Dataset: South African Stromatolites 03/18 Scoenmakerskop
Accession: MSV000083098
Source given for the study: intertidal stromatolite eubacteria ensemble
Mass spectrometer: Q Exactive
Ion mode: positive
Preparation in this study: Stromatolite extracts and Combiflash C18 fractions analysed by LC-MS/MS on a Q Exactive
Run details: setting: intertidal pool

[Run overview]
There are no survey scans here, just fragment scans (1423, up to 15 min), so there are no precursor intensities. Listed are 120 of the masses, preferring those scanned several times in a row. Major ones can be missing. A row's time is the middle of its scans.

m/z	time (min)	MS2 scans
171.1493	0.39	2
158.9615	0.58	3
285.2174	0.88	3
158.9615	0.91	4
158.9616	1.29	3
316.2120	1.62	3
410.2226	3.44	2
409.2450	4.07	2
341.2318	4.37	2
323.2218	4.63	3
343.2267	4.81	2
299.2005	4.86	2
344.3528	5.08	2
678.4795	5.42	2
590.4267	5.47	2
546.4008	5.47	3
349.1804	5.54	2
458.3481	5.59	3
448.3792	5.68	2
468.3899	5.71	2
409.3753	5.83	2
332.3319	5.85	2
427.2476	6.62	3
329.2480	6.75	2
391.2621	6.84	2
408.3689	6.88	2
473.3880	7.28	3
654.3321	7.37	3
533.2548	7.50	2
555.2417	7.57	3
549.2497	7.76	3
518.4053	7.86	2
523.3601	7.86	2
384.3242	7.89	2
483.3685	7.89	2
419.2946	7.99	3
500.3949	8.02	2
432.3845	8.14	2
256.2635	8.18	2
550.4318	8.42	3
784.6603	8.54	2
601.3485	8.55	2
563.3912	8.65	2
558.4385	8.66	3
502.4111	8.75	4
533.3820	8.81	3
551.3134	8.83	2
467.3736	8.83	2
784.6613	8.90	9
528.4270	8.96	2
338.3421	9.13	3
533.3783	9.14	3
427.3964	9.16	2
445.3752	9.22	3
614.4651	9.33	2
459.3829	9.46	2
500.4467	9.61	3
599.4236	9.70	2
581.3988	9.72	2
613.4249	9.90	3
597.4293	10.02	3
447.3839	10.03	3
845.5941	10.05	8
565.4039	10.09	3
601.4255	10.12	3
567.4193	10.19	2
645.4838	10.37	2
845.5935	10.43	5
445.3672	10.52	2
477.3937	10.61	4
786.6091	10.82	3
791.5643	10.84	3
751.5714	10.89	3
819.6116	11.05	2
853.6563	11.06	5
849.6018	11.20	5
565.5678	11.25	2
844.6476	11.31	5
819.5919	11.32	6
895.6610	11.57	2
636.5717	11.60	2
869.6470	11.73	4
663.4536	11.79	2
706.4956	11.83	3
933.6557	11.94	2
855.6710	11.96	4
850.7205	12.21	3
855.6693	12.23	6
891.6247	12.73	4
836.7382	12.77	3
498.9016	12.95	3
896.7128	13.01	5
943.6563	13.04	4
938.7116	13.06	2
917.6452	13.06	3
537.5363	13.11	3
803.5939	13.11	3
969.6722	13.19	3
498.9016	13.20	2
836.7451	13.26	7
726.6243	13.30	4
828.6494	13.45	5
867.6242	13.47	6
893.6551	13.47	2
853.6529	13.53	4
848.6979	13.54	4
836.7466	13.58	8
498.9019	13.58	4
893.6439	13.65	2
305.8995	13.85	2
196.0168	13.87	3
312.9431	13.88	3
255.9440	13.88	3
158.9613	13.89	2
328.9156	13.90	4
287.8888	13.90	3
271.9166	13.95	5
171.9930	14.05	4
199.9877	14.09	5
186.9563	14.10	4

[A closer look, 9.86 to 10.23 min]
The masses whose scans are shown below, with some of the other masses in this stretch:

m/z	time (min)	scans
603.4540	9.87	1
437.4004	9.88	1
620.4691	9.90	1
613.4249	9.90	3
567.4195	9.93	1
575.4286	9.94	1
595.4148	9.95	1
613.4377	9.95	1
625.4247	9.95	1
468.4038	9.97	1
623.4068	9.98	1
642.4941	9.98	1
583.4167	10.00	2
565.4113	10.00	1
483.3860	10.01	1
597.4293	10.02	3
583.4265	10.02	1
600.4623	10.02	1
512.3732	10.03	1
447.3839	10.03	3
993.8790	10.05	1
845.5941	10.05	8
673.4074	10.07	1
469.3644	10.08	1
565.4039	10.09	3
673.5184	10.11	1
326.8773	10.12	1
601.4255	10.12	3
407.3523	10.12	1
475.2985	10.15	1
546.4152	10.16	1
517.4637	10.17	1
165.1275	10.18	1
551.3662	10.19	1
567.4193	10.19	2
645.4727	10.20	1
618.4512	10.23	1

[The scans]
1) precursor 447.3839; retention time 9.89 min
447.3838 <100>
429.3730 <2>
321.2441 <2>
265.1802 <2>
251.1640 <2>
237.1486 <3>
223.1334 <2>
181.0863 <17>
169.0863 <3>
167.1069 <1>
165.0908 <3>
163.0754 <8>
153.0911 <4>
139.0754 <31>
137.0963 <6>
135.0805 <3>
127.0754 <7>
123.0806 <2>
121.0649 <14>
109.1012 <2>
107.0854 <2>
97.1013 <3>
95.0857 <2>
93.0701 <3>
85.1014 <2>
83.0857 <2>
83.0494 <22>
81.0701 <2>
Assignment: The ion is C29H51O3+.
Peaks: 447.3838 C29H51O3+ (precursor); 429.3730 C29H49O2+ (H2O lost); 321.2441 C20H33O3+ (C9H18 lost); 265.1802 C16H25O3+ (C13H26 lost); 251.1640 C15H23O3+ (C14H28 lost); 237.1486 C14H21O3+; 223.1334 C13H19O3+; 181.0863 C10H13O3+; 169.0863 C9H13O3+; 167.1069 C10H15O2+; 165.0908 C10H13O2+; 163.0754 C10H11O2+; 153.0911 C9H13O2+; 139.0754 C8H11O2+; 137.0963 C9H13O+; 135.0805 C9H11O+; 127.0754 C7H11O2+; 123.0806 C8H11O+; 121.0649 C8H9O+; 109.1012 C8H13+; 107.0854 C8H11+; 97.1013 C7H13+; 95.0857 C7H11+; 93.0701 C7H9+; 85.1014 C6H13+; 83.0857 C6H11+; 83.0494 C5H7O+; 81.0701 C6H9+

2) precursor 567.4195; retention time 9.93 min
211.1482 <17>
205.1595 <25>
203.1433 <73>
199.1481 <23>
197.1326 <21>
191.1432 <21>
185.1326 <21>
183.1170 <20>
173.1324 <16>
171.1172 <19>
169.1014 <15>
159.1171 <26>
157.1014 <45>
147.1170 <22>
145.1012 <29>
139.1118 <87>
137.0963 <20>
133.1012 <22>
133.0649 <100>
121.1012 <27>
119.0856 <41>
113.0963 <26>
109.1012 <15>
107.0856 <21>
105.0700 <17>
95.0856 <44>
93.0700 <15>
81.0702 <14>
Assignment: Ion C40H55O2+, likely [M+H]+ of C40H54O2; structure open. Likely class: Prenol lipids.
Candidates for C40H54O2 [M+H]+, with the chance of each: 3'-Hydroxyechinenone, CC(C=CC=C(C)C=CC1=C(C)CC(O)CC1(C)C)=CC=CC=C(C)C=CC=C(C)C=CC1=C(C)C(=O)CCC1(C)C (0.17); 4'-hydroxyechinenone, CC(C=CC=C(C)C=CC1=C(C)C(=O)CCC1(C)C)=CC=CC=C(C)C=CC=C(C)C=CC1=C(C)C(O)CCC1(C)C (0.10); CC(C=CC=C(C)C=CC1=C(C)C(=O)CCC1(C)C)=CC=CC=C(C)C=CC=C(C)C=CC1=C(C)CCC(O)C1(C)C (0.04); none of these (0.69)
Peaks: 211.1482 C16H19+; 205.1595 C14H21O+; 203.1433 C14H19O+; 199.1481 C15H19+; 197.1326 C15H17+; 191.1432 C13H19O+; 185.1326 C14H17+; 183.1170 C14H15+; 173.1324 C13H17+; 171.1172 C13H15+; 169.1014 C13H13+; 159.1171 C12H15+; 157.1014 C12H13+; 147.1170 C11H15+; 145.1012 C11H13+; 139.1118 C9H15O+; 137.0963 C9H13O+; 133.1012 C10H13+; 133.0649 C9H9O+; 121.1012 C9H13+; 119.0856 C9H11+; 113.0963 C7H13O+; 109.1012 C8H13+; 107.0856 C8H11+; 105.0700 C8H9+; 95.0856 C7H11+; 93.0700 C7H9+; 81.0702 C6H9+

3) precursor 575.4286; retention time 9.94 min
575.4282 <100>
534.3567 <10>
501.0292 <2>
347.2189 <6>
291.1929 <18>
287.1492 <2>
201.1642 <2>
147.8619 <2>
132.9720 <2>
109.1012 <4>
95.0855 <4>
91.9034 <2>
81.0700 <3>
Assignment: Tentative composition C33H60NaO6+.
Peaks: 575.4282 C33H60NaO6+ (precursor); 347.2189 C19H32NaO4+; 291.1929 C16H28NaO3+; 287.1492 C14H23O6+; 201.1642 C15H21+; 109.1012 C8H13+; 95.0855 C7H11+; 81.0700 C6H9+

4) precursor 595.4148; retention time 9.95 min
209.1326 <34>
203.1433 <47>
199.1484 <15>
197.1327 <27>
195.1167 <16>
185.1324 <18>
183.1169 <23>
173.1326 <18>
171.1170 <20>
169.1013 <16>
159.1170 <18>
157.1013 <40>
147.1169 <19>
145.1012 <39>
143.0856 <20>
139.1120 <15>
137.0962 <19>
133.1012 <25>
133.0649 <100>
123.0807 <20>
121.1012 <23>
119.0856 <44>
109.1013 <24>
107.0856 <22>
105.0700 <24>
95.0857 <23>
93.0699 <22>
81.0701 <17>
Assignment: Tentative composition C41H55O3+.
Peaks: 209.1326 C16H17+; 203.1433 C14H19O+; 199.1484 C15H19+; 197.1327 C15H17+; 195.1167 C15H15+; 185.1324 C14H17+; 183.1169 C14H15+; 173.1326 C13H17+; 171.1170 C13H15+; 169.1013 C13H13+; 159.1170 C12H15+; 157.1013 C12H13+; 147.1169 C11H15+; 145.1012 C11H13+; 143.0856 C11H11+; 139.1120 C9H15O+; 137.0962 C9H13O+; 133.1012 C10H13+; 133.0649 C9H9O+; 123.0807 C8H11O+; 121.1012 C9H13+; 119.0856 C9H11+; 109.1013 C8H13+; 107.0856 C8H11+; 105.0700 C8H9+; 95.0857 C7H11+; 93.0699 C7H9+; 81.0701 C6H9+

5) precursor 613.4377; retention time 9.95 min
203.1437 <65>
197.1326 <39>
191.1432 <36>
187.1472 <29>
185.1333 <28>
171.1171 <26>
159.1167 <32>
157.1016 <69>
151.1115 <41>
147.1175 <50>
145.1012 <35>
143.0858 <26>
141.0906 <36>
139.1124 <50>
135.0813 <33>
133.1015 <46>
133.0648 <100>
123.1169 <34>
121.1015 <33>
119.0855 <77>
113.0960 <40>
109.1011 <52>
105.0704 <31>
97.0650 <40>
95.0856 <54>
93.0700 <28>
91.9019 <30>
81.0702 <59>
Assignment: Candidate ion formulas, none certain: C38H62O4P+, score 0.17. Small ions: 171.1171 C13H15+, 159.1167 C12H15+, 157.1016 C12H13+, 147.1175 C11H15+, 145.1012 C11H13+, 143.0858 C11H11+, 139.1124 C9H15O+, 135.0813 C9H11O+, 133.1015 C10H13+, 123.1169 C9H15+, 121.1015 C9H13+, 119.0855 C9H11+, 113.0960 C7H13O+, 109.1011 C8H13+, 105.0704 C8H9+, 97.0650 C6H9O+, 95.0856 C7H11+, 93.0700 C7H9+, 81.0702 C6H9+.

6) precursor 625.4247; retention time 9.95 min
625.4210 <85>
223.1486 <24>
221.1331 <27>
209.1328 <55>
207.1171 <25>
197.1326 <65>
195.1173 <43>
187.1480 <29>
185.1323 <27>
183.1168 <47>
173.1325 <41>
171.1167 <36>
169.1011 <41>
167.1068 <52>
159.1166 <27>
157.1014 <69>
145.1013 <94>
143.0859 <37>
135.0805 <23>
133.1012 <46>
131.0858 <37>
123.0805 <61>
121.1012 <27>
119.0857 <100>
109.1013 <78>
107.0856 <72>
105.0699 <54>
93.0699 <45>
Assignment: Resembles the [M+H]+ spectrum of Astaxanthin (CC(C=CC=C(C)C=CC1C(C)C(=O)C(=O)CC1(C)C)=CC=CC=C(C)C=CC=C(C)C=CC1C(C)C(=O)C(=O)CC1(C)C, m/z 597.3938); the precursor differs by +C2H4. Likely C42H56O4, observed as [M+H]+. The formula is firmer than the structure.
Peaks: 625.4210 C42H57O4+ (precursor); 223.1486 C17H19+; 221.1331 C17H17+; 209.1328 C16H17+; 207.1171 C16H15+; 197.1326 C15H17+; 195.1173 C15H15+; 187.1480 C14H19+; 185.1323 C14H17+; 183.1168 C14H15+; 173.1325 C13H17+; 171.1167 C13H15+; 169.1011 C13H13+; 159.1166 C12H15+; 157.1014 C12H13+; 145.1013 C11H13+; 143.0859 C11H11+; 135.0805 C9H11O+; 133.1012 C10H13+; 131.0858 C10H11+; 123.0805 C8H11O+; 121.1012 C9H13+; 119.0857 C9H11+; 109.1013 C8H13+; 107.0856 C8H11+; 105.0699 C8H9+; 93.0699 C7H9+

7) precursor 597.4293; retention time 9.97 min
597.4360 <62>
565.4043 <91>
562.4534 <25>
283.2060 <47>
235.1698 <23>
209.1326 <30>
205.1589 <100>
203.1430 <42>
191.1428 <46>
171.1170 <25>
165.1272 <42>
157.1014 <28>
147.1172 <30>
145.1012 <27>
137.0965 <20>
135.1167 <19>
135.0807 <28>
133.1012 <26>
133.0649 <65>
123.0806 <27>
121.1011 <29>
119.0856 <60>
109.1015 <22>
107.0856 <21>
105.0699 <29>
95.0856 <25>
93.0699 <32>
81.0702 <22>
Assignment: Candidate ion formulas, none certain: C41H57O3+, score 0.34; C34H62O6P+, score 0.25. Precursor loses CH4O to 565.4043. Small ions: 171.1170 C13H15+, 157.1014 C12H13+, 147.1172 C11H15+, 145.1012 C11H13+, 137.0965 C9H13O+, 135.1167 C10H15+, 135.0807 C9H11O+, 133.1012 C10H13+, 123.0806 C8H11O+, 121.1011 C9H13+, 119.0856 C9H11+, 109.1015 C8H13+, 107.0856 C8H11+, 105.0699 C8H9+, 95.0856 C7H11+, 93.0699 C7H9+, 81.0702 C6H9+.

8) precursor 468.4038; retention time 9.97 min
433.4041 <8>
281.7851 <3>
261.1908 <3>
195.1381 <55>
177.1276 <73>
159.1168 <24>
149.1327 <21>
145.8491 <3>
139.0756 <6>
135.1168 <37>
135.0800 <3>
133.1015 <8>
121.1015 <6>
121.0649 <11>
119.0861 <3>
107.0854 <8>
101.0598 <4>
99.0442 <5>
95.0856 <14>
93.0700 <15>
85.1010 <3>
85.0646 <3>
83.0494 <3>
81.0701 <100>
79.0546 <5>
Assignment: Ion C28H54NO4+, likely [M+NH4]+ of C28H50O4; structure open.
Peaks: 195.1381 C12H19O2+; 177.1276 C12H17O+; 159.1168 C12H15+; 149.1327 C11H17+; 139.0756 C8H11O2+; 135.1168 C10H15+; 133.1015 C10H13+; 121.1015 C9H13+; 121.0649 C8H9O+; 107.0854 C8H11+; 101.0598 C5H9O2+; 99.0442 C5H7O2+; 95.0856 C7H11+; 93.0700 C7H9+; 81.0701 C6H9+; 79.0546 C6H7+

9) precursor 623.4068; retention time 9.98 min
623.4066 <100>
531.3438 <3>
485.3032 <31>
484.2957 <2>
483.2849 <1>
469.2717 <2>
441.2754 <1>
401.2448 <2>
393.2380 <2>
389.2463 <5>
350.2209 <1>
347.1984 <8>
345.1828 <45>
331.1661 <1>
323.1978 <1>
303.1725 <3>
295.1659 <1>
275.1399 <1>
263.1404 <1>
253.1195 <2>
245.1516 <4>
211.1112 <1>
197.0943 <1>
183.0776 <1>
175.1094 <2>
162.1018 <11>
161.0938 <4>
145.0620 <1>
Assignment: Ion C40H56NaO4+, likely [M+Na]+ of C40H56O4; structure open.
Candidates for C40H56O4 [M+Na]+, with the chance of each: capsorubin, CC(C=CC=C(C)C=CC(=O)C1(C)CC(O)CC1(C)C)=CC=CC=C(C)C=CC=C(C)C=CC(=O)C1(C)CC(O)CC1(C)C (0.08); violaxanthin, CC(C=CC=C(C)C=CC12OC1(C)CC(O)CC2(C)C)=CC=CC=C(C)C=CC=C(C)C=CC12OC1(C)CC(O)CC2(C)C (0.05); Capsanthin-3,6-epoxide, CC(C=CC=C(C)C=CC(=O)C1(C)CC(O)CC1(C)C)=CC=CC=C(C)C=CC=C(C)C=CC12OC(CC1(C)C)CC2(C)O (0.03); none of these (0.84)
Peaks: 623.4066 C40H56NaO4+ (precursor); 531.3438 C33H48NaO4+ (C7H8 lost); 485.3032 C31H42NaO3+ (C9H14O lost); 401.2448 C26H34NaO2+; 347.1984 C22H28NaO2+; 345.1828 C22H26NaO2+; 303.1725 C20H24NaO+; 245.1516 C14H22NaO2+; 175.1094 C10H16NaO+; 161.0938 C9H14NaO+

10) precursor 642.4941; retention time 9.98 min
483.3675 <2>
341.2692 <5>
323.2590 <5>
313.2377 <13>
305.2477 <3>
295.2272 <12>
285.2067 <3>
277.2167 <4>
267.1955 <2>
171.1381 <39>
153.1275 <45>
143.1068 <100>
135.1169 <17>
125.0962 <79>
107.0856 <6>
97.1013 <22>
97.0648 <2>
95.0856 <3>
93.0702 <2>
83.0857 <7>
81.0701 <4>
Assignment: The ion is C36H68NO8+.
Peaks: 341.2692 C20H37O4+; 323.2590 C20H35O3+; 313.2377 C18H33O4+; 295.2272 C18H31O3+; 171.1381 C10H19O2+; 153.1275 C10H17O+; 143.1068 C8H15O2+; 135.1169 C10H15+; 125.0962 C8H13O+; 107.0856 C8H11+; 97.1013 C7H13+; 83.0857 C6H11+

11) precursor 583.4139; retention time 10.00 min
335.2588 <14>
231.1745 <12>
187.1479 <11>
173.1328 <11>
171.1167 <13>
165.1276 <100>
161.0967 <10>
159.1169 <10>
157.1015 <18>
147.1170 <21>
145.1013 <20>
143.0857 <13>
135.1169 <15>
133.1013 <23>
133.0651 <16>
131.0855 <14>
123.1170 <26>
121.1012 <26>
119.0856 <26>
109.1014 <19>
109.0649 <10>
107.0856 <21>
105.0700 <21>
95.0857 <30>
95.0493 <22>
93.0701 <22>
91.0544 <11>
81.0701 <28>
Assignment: Ion C40H55O3+, likely [M+H]+ of C40H54O3; structure open. Likely class: Prenol lipids. This scan alone may not settle the call.
Candidates for C40H54O3 [M+H]+, with the chance of each: 4',4'-dihydroxyechinenone, CC(C=CC=C(C)C=CC1=C(C)C(=O)CCC1(C)C)=CC=CC=C(C)C=CC=C(C)C=CC1=C(C)C(O)(O)CCC1(C)C (0.09); CC(C=CC=C(C)C=CC=C(C)C=CC(O)C(C)(C)O)=CC=CC=C(C)C=CC=C(C)C=CC1=C(C)C(=O)CCC1(C)C (0.03); none of these (0.88)
Peaks: 335.2588 C21H35O3+; 231.1745 C16H23O+; 187.1479 C14H19+; 173.1328 C13H17+; 171.1167 C13H15+; 165.1276 C11H17O+; 161.0967 C11H13O+; 159.1169 C12H15+; 157.1015 C12H13+; 147.1170 C11H15+; 145.1013 C11H13+; 143.0857 C11H11+; 135.1169 C10H15+; 133.1013 C10H13+; 133.0651 C9H9O+; 131.0855 C10H11+; 123.1170 C9H15+; 121.1012 C9H13+; 119.0856 C9H11+; 109.1014 C8H13+; 109.0649 C7H9O+; 107.0856 C8H11+; 105.0700 C8H9+; 95.0857 C7H11+; 95.0493 C6H7O+; 93.0701 C7H9+; 91.0544 C7H7+; 81.0701 C6H9+

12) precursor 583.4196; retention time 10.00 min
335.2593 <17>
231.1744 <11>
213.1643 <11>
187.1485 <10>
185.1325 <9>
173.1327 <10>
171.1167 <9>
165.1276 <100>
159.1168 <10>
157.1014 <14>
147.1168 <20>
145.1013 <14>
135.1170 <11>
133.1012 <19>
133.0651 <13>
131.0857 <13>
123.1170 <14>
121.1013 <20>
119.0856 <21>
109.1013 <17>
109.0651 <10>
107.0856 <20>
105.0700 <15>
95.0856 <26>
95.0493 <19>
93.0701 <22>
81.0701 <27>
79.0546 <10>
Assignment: Candidate ion formulas, none certain: C33H59O8+, score 0.45. Small ions: 173.1327 C13H17+, 171.1167 C13H15+, 165.1276 C11H17O+, 159.1168 C12H15+, 157.1014 C12H13+, 147.1168 C11H15+, 145.1013 C11H13+, 135.1170 C10H15+, 133.1012 C10H13+, 131.0857 C10H11+, 123.1170 C9H15+, 121.1013 C9H13+, 119.0856 C9H11+, 109.1013 C8H13+, 109.0651 C7H9O+, 107.0856 C8H11+, 105.0700 C8H9+, 95.0856 C7H11+, 95.0493 C6H7O+, 93.0701 C7H9+, 81.0701 C6H9+, 79.0546 C6H7+.

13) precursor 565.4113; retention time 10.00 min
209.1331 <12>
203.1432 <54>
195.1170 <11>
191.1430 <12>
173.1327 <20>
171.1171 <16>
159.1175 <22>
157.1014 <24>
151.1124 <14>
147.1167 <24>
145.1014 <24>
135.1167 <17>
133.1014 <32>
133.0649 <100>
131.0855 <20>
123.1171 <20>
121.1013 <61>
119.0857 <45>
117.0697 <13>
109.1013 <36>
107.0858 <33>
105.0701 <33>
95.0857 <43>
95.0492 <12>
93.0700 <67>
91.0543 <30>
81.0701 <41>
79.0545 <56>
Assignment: Best formula C33H56O7 as [M+H]+; not identified further.
Peaks: 209.1331 C16H17+; 203.1432 C14H19O+; 195.1170 C15H15+; 191.1430 C13H19O+; 173.1327 C13H17+; 171.1171 C13H15+; 159.1175 C12H15+; 157.1014 C12H13+; 151.1124 C10H15O+; 147.1167 C11H15+; 145.1014 C11H13+; 135.1167 C10H15+; 133.1014 C10H13+; 133.0649 C9H9O+; 131.0855 C10H11+; 123.1171 C9H15+; 121.1013 C9H13+; 119.0857 C9H11+; 117.0697 C9H9+; 109.1013 C8H13+; 107.0858 C8H11+; 105.0701 C8H9+; 95.0857 C7H11+; 95.0492 C6H7O+; 93.0700 C7H9+; 91.0543 C7H7+; 81.0701 C6H9+; 79.0545 C6H7+

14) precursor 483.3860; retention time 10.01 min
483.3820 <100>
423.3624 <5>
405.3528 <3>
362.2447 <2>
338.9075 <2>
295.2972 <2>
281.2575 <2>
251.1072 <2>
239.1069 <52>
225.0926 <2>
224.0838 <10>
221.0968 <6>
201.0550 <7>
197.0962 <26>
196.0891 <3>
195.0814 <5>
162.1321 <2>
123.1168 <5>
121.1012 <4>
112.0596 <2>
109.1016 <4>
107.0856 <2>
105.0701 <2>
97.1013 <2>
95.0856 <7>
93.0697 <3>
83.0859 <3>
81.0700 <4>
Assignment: Small ions: 123.1168 C9H15+, 121.1012 C9H13+, 109.1016 C8H13+, 95.0856 C7H11+, 93.0697 C7H9+, 83.0859 C6H11+, 81.0700 C6H9+.

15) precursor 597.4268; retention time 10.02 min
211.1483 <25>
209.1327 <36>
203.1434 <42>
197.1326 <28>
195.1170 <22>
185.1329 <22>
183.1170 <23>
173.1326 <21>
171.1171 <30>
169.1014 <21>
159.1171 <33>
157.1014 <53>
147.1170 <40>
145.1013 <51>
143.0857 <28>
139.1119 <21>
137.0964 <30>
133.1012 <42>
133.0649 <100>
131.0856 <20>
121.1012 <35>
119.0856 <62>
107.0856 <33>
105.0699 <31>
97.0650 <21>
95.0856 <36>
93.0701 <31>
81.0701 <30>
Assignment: Tentative composition C41H57O3+.
Candidates for C41H56O3 [M+H]+, with the chance of each: COC(C)(C)C(O)C=CC(C)=CC=CC(C)=CC=CC(C)=CC=CC=C(C)C=CC=C(C)C=CC1=C(C)C(=O)CCC1(C)C (in silico) (0.06); 2'-methoxy-1'-hydroxy-beta,psi-caroten-4-one, COC(C=CC(C)=CC=CC(C)=CC=CC(C)=CC=CC=C(C)C=CC=C(C)C=CC1=C(C)C(=O)CCC1(C)C)C(C)(C)O (0.05); none of these (0.89)
Peaks: 211.1483 C16H19+; 209.1327 C16H17+; 203.1434 C14H19O+; 197.1326 C15H17+; 195.1170 C15H15+; 185.1329 C14H17+; 183.1170 C14H15+; 173.1326 C13H17+; 171.1171 C13H15+; 169.1014 C13H13+; 159.1171 C12H15+; 157.1014 C12H13+; 147.1170 C11H15+; 145.1013 C11H13+; 143.0857 C11H11+; 139.1119 C9H15O+; 137.0964 C9H13O+; 133.1012 C10H13+; 133.0649 C9H9O+; 131.0856 C10H11+; 121.1012 C9H13+; 119.0856 C9H11+; 107.0856 C8H11+; 105.0699 C8H9+; 97.0650 C6H9O+; 95.0856 C7H11+; 93.0701 C7H9+; 81.0701 C6H9+

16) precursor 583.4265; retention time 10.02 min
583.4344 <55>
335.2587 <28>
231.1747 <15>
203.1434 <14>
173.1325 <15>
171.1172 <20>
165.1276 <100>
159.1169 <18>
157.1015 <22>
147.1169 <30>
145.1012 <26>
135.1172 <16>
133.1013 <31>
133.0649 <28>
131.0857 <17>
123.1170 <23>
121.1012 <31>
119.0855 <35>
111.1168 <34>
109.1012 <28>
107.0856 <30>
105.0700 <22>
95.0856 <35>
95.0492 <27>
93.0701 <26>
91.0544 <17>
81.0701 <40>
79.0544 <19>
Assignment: Candidate ion formulas, none certain: C39H55N2O2+, score 0.14. Small ions: 173.1325 C13H17+, 171.1172 C13H15+, 165.1276 C11H17O+, 159.1169 C12H15+, 157.1015 C12H13+, 147.1169 C11H15+, 145.1012 C11H13+, 135.1172 C10H15+, 133.1013 C10H13+, 131.0857 C10H11+, 123.1170 C9H15+, 121.1012 C9H13+, 119.0855 C9H11+, 111.1168 C8H15+, 109.1012 C8H13+, 107.0856 C8H11+, 105.0700 C8H9+, 95.0856 C7H11+, 95.0492 C6H7O+, 93.0701 C7H9+, 91.0544 C7H7+, 81.0701 C6H9+, 79.0544 C6H7+. Commonly read as 91.0544 (benzyl or tropylium), though other structures fit.

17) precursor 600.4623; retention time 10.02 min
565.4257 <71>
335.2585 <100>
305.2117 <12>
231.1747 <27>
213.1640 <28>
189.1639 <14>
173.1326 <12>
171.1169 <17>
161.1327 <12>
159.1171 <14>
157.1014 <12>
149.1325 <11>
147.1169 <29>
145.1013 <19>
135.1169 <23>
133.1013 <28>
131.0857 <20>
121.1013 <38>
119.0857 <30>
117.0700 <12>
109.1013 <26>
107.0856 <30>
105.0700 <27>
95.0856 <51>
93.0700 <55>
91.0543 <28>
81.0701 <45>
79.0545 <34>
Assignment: The fragments point to diacylglycerol: DG 16:4_18:3, C37H58O5, [M+NH4]+.
Peaks: 565.4257 C37H57O4+ (H2O + NH3 lost); 335.2585 C21H35O3+; 305.2117 C19H29O3+; 231.1747 C16H23O+; 213.1640 C16H21+; 189.1639 C14H21+; 173.1326 C13H17+; 171.1169 C13H15+; 161.1327 C12H17+; 159.1171 C12H15+; 157.1014 C12H13+; 149.1325 C11H17+; 147.1169 C11H15+; 145.1013 C11H13+; 135.1169 C10H15+; 133.1013 C10H13+; 131.0857 C10H11+; 121.1013 C9H13+; 119.0857 C9H11+; 117.0700 C9H9+; 109.1013 C8H13+; 107.0856 C8H11+; 105.0700 C8H9+; 95.0856 C7H11+; 93.0700 C7H9+; 91.0543 C7H7+; 81.0701 C6H9+; 79.0545 C6H7+

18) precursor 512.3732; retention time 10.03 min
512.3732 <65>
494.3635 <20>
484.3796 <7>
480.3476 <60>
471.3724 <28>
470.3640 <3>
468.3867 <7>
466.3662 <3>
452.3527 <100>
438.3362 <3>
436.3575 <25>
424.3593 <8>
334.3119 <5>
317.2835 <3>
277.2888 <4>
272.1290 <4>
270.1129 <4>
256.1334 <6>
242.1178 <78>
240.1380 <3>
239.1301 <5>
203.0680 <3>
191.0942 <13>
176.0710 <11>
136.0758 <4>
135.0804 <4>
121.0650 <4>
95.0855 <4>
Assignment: Level 4: C32H50NO4+.
Peaks: 512.3732 C32H50NO4+ (precursor); 494.3635 C32H48NO3+ (H2O lost); 484.3796 C31H50NO3+ (CO lost); 480.3476 C31H46NO3+ (CH4O lost); 471.3724 C30H49NO3+•; 452.3527 C30H46NO2+ (C2H4O2 lost); 436.3575 C30H46NO+ (C2H4O3 lost); 424.3593 C29H46NO+ (C3H4O3 lost); 334.3119 C22H40NO+ (C10H10O3 lost); 256.1334 C16H18NO2+; 242.1178 C15H16NO2+; 191.0942 C11H13NO2+•; 176.0710 C10H10NO2+; 136.0758 C8H10NO+; 135.0804 C9H11O+; 121.0650 C8H9O+

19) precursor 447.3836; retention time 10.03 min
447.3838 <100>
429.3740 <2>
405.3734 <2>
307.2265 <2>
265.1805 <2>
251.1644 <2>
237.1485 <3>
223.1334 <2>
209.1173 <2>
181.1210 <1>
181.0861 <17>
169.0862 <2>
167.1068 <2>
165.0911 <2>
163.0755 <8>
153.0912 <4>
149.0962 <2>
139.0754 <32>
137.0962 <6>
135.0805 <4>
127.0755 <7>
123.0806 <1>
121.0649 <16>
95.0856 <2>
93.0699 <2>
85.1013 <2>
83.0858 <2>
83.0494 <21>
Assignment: The ion is C29H51O3+.
Peaks: 447.3838 C29H51O3+ (precursor); 429.3740 C29H49O2+ (H2O lost); 405.3734 C27H49O2+ (C2H2O lost); 307.2265 C19H31O3+ (C10H20 lost); 265.1805 C16H25O3+ (C13H26 lost); 251.1644 C15H23O3+ (C14H28 lost); 237.1485 C14H21O3+; 223.1334 C13H19O3+; 209.1173 C12H17O3+; 181.0861 C10H13O3+; 169.0862 C9H13O3+; 167.1068 C10H15O2+; 165.0911 C10H13O2+; 163.0755 C10H11O2+; 153.0912 C9H13O2+; 149.0962 C10H13O+; 139.0754 C8H11O2+; 137.0962 C9H13O+; 135.0805 C9H11O+; 127.0755 C7H11O2+; 123.0806 C8H11O+; 121.0649 C8H9O+; 95.0856 C7H11+; 93.0699 C7H9+; 85.1013 C6H13+; 83.0858 C6H11+; 83.0494 C5H7O+

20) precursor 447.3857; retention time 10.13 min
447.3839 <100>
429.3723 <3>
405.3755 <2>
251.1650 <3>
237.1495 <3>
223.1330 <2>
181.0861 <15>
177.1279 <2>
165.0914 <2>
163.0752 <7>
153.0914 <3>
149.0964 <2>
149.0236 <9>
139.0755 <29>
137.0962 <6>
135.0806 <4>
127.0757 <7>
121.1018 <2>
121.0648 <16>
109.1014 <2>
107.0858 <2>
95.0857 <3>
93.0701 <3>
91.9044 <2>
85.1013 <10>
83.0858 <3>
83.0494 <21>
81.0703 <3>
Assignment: Ion C29H51O3+, likely [M+H]+ of C29H50O3; structure open.
Candidates for C29H50O3 [M+H]+, with the chance of each: CC1=C(C)C(=O)C2(CCC(C)CCCC(C)CCCC(C)CCCC(C)C)OC2(C)C1=O (0.11); Tocopherylquinone, CC1=C(C)C(=O)C(CCC(C)(O)CCCC(C)CCCC(C)CCCC(C)C)=C(C)C1=O (0.08); CC1=C(C)C2=C(CCC(C)(CCCC(C)CCCC(C)CCCC(C)C)O2)C(C)(O)C1=O (0.05); none of these (0.76)
Peaks: 447.3839 C29H51O3+ (precursor); 429.3723 C29H49O2+ (H2O lost); 251.1650 C15H23O3+ (C14H28 lost); 237.1495 C14H21O3+; 223.1330 C13H19O3+; 181.0861 C10H13O3+; 177.1279 C12H17O+; 165.0914 C10H13O2+; 163.0752 C10H11O2+; 153.0914 C9H13O2+; 149.0964 C10H13O+; 139.0755 C8H11O2+; 137.0962 C9H13O+; 135.0806 C9H11O+; 127.0757 C7H11O2+; 121.1018 C9H13+; 121.0648 C8H9O+; 109.1014 C8H13+; 107.0858 C8H11+; 95.0857 C7H11+; 93.0701 C7H9+; 85.1013 C6H13+; 83.0858 C6H11+; 83.0494 C5H7O+; 81.0703 C6H9+

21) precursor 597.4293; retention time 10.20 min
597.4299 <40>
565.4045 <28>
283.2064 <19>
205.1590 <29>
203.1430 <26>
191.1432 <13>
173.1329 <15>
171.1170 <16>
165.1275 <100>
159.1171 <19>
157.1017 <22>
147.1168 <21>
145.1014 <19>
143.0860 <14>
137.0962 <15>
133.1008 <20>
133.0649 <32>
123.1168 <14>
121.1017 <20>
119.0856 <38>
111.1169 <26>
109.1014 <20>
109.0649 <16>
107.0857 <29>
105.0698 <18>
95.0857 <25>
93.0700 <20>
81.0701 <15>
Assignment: Tentative composition C41H57O3+.
Candidates for C41H56O3 [M+H]+, with the chance of each: COC(C)(C)C(O)C=CC(C)=CC=CC(C)=CC=CC(C)=CC=CC=C(C)C=CC=C(C)C=CC1=C(C)C(=O)CCC1(C)C (in silico) (0.06); 2'-methoxy-1'-hydroxy-beta,psi-caroten-4-one, COC(C=CC(C)=CC=CC(C)=CC=CC(C)=CC=CC=C(C)C=CC=C(C)C=CC1=C(C)C(=O)CCC1(C)C)C(C)(C)O (0.05); none of these (0.89)
Peaks: 597.4299 C41H57O3+ (precursor); 565.4045 C40H53O2+ (CH4O lost); 283.2064 C20H27O+; 205.1590 C14H21O+; 203.1430 C14H19O+; 191.1432 C13H19O+; 173.1329 C13H17+; 171.1170 C13H15+; 165.1275 C11H17O+; 159.1171 C12H15+; 157.1017 C12H13+; 147.1168 C11H15+; 145.1014 C11H13+; 143.0860 C11H11+; 137.0962 C9H13O+; 133.1008 C10H13+; 133.0649 C9H9O+; 123.1168 C9H15+; 121.1017 C9H13+; 119.0856 C9H11+; 111.1169 C8H15+; 109.1014 C8H13+; 109.0649 C7H9O+; 107.0857 C8H11+; 105.0698 C8H9+; 95.0857 C7H11+; 93.0700 C7H9+; 81.0701 C6H9+

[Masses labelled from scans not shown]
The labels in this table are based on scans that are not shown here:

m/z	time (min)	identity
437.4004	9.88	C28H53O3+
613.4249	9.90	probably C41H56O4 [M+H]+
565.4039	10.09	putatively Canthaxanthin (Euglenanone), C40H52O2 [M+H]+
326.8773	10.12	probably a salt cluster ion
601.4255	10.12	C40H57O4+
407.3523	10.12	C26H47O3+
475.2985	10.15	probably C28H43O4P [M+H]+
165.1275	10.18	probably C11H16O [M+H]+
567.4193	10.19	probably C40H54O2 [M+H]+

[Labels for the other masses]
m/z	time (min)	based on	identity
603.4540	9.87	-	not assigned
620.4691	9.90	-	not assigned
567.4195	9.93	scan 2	probably C40H54O2 [M+H]+
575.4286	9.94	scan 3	tentatively C33H60NaO6+
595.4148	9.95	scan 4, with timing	probably [M+H-H2O]+ of the molecule that gives 613.4249 (C41H56O4)
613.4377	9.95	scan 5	not assigned
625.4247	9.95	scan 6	probably C42H56O4 [M+H]+
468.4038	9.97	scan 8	probably C28H50O4 [M+NH4]+
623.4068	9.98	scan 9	probably C40H56O4 [M+Na]+
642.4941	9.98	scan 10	C36H68NO8+
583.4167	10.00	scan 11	probably C40H54O3 [M+H]+
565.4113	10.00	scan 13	probably C33H56O7 [M+H]+
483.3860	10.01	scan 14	not assigned
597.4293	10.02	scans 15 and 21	tentatively C41H57O3+
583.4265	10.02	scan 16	not assigned
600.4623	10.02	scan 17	DG 16:4_18:3, C37H58O5 [M+NH4]+
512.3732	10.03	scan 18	C32H50NO4+
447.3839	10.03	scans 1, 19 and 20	probably C29H50O3 [M+H]+
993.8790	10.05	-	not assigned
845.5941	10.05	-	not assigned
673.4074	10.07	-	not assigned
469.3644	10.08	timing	probably [M+Na]+ of the molecule that gives 447.3839 (C29H50O3)
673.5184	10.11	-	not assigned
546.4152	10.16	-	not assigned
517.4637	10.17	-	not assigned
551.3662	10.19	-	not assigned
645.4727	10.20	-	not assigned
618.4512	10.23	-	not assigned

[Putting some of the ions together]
- At 9.90 min, 2 masses probably come from one molecule, C41H56O4: 613.4249 [M+H]+ and 595.4148 [M+H-H2O]+.
- At 10.03 min, 2 masses probably come from one molecule, C29H50O3: 447.3839 [M+H]+ and 469.3644 [M+Na]+.